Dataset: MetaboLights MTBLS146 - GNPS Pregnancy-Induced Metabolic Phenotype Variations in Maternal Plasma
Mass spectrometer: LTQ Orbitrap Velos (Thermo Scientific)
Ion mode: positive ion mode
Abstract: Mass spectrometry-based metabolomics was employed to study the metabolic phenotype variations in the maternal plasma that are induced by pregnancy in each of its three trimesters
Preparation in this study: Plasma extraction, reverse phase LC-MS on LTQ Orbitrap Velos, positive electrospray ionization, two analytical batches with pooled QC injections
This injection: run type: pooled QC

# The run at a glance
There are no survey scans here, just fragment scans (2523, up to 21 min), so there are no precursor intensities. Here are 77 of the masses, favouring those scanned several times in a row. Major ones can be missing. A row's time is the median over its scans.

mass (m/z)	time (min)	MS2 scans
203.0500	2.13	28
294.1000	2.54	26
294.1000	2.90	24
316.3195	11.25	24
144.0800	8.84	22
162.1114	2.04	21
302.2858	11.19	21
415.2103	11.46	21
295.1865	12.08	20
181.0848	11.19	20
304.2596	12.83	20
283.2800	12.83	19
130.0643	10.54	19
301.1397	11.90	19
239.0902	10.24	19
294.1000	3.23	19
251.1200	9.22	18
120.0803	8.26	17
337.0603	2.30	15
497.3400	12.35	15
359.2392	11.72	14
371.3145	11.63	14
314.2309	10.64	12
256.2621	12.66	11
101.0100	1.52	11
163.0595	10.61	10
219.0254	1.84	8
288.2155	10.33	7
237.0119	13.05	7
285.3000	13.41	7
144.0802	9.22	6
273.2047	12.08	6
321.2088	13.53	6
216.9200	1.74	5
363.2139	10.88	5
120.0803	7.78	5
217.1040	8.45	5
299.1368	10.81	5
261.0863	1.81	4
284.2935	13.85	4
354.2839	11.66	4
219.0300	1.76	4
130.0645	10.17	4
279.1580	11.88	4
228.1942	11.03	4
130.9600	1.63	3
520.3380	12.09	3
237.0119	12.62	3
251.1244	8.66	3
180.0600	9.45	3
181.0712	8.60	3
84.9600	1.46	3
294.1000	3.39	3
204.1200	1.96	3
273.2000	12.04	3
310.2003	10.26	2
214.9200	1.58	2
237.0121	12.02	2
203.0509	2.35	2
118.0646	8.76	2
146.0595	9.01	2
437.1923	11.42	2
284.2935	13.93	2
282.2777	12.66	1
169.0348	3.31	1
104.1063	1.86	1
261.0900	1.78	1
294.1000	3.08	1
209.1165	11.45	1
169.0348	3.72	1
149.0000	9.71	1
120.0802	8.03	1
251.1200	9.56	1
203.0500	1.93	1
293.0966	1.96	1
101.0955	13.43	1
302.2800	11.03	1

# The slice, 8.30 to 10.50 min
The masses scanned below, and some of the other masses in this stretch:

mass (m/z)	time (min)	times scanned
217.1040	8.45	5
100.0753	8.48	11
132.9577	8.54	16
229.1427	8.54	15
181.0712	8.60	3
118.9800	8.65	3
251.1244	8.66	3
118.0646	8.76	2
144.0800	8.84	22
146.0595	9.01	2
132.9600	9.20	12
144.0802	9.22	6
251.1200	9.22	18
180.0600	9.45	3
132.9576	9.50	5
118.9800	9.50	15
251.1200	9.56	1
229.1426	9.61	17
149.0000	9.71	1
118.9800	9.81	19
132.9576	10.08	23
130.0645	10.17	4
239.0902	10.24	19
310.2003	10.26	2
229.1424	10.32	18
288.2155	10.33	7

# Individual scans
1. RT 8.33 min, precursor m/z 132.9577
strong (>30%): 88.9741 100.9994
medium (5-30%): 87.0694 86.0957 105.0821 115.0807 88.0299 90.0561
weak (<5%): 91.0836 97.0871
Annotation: Likely inorganic or metal-containing ion. A better scan would help confirm this.

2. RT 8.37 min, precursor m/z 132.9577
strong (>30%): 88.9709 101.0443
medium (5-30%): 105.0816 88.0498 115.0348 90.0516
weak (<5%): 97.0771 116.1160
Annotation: Likely inorganic or metal-containing ion. A better scan would help confirm this.

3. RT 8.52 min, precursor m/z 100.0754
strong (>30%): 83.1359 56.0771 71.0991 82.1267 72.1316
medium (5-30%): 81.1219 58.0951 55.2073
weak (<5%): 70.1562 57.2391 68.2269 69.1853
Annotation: Tentative composition C5H10NO+. A better scan would help confirm this. Much of the strong signal is not assigned to this ion.

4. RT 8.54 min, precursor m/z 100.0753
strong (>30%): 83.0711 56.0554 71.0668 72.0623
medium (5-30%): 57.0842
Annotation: Tentative composition C5H10NO+. A better scan would help confirm this. Much of the strong signal is not assigned to this ion.

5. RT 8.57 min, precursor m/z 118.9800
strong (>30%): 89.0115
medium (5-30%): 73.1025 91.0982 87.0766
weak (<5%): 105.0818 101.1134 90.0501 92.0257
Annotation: Likely inorganic or metal-containing ion. A better scan would help confirm this.

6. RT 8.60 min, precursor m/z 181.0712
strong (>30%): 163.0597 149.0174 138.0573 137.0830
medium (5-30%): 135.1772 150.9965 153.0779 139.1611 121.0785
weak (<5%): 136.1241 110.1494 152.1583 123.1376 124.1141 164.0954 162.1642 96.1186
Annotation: Tentative composition C7H9N4O2+. A better scan would help confirm this.

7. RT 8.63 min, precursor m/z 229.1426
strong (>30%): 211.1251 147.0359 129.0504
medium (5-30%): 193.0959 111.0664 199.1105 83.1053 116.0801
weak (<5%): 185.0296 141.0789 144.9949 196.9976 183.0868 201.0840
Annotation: Tentative composition C12H21O4+. A better scan would help confirm this. Much of the strong signal is not assigned to this ion.

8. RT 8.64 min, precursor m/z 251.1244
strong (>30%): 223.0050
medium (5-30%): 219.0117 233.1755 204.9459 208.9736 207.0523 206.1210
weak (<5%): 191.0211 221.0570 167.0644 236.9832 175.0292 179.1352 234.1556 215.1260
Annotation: Tentative composition C12H20NaO4+. This ion alone may not settle the call. Much of the strong signal is not assigned to this ion.

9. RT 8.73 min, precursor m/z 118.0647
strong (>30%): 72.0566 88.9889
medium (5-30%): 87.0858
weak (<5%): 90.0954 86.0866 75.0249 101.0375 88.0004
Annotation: Tentative composition C8H8N+. A better scan would help confirm this.

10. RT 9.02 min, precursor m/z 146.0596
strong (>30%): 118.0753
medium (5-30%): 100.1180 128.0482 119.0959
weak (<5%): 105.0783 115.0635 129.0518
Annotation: Tentative composition C9H8NO+. A better scan would help confirm this. Much of the strong signal is not assigned to this ion.

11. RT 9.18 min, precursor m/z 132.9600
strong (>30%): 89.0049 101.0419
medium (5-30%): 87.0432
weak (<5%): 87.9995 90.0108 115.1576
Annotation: Likely inorganic or metal-containing ion. A better scan would help confirm this.

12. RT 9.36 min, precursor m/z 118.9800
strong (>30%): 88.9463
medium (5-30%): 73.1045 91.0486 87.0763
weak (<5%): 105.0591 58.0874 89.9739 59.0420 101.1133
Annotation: Likely inorganic or metal-containing ion. A better scan would help confirm this.

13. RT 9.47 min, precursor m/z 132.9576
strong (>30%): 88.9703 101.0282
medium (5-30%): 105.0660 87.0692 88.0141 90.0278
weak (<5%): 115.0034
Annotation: Likely inorganic or metal-containing ion. A better scan would help confirm this.

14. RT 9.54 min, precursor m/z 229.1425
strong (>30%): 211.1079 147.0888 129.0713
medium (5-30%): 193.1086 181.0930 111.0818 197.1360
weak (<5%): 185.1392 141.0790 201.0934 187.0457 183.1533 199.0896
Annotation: The ion is C12H21O4+. A better scan would help confirm this. Much of the strong signal is not assigned to this ion.

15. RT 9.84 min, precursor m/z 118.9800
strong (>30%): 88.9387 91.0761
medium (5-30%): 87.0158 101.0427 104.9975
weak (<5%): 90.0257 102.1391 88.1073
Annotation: Likely inorganic or metal-containing ion. A better scan would help confirm this.

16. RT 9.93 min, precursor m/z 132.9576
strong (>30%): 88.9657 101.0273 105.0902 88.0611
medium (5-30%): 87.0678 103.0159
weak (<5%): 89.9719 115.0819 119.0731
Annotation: Likely inorganic or metal-containing ion. A better scan would help confirm this.

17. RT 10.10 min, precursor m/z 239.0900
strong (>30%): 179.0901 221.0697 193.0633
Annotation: Tentative composition C12H15O5+. A better scan would help confirm this. Much of the strong signal is not assigned to this ion.

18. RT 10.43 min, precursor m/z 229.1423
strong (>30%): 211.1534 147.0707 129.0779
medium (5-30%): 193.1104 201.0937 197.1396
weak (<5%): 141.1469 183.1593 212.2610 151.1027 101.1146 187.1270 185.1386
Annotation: The ion is C12H21O4+. A better scan would help confirm this. Much of the strong signal is not assigned to this ion.

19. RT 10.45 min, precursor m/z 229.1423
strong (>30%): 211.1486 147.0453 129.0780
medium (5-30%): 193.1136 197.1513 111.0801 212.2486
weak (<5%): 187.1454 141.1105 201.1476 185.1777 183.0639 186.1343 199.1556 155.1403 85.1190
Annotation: The ion is C12H21O4+. A better scan would help confirm this. Much of the strong signal is not assigned to this ion.

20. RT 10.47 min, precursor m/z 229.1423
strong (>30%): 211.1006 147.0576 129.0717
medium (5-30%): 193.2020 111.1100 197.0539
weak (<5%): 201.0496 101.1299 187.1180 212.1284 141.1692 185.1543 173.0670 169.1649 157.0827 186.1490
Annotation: The ion is C12H21O4+. A better scan would help confirm this. Much of the strong signal is not assigned to this ion.

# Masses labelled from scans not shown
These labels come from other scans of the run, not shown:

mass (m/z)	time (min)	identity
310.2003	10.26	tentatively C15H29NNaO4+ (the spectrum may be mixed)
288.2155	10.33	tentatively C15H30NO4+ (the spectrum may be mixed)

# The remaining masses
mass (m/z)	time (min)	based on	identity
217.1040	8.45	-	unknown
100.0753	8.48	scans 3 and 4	tentatively C5H10NO+ (the spectrum may be mixed)
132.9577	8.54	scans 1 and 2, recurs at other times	probably an inorganic or metal-containing ion (perhaps background, or a peak's tail)
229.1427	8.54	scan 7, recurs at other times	tentatively C12H21O4+ (the spectrum may be mixed) (perhaps background, or a peak's tail)
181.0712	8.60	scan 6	tentatively C7H9N4O2+
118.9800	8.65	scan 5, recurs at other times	probably an inorganic or metal-containing ion (perhaps background, or a peak's tail)
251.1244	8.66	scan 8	tentatively C12H20NaO4+ (the spectrum may be mixed)
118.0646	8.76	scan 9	tentatively C8H8N+
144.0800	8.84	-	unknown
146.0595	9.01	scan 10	tentatively C9H8NO+ (the spectrum may be mixed)
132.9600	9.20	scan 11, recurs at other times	probably an inorganic or metal-containing ion (perhaps background, or a peak's tail)
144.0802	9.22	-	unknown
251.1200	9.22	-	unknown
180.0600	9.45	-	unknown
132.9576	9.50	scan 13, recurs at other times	probably an inorganic or metal-containing ion (perhaps background, or a peak's tail)
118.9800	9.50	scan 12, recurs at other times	probably an inorganic or metal-containing ion (perhaps background, or a peak's tail)
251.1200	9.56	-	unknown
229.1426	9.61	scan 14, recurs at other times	probably C12H21O4+ (the spectrum may be mixed) (perhaps background, or a peak's tail)
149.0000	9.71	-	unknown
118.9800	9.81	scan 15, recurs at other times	probably an inorganic or metal-containing ion (perhaps background, or a peak's tail)
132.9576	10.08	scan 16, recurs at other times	probably an inorganic or metal-containing ion (perhaps background, or a peak's tail)
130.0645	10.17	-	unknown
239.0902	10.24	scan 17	tentatively C12H15O5+ (the spectrum may be mixed)
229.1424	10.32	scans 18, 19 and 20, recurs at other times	probably C12H21O4+ (the spectrum may be mixed) (perhaps background, or a peak's tail)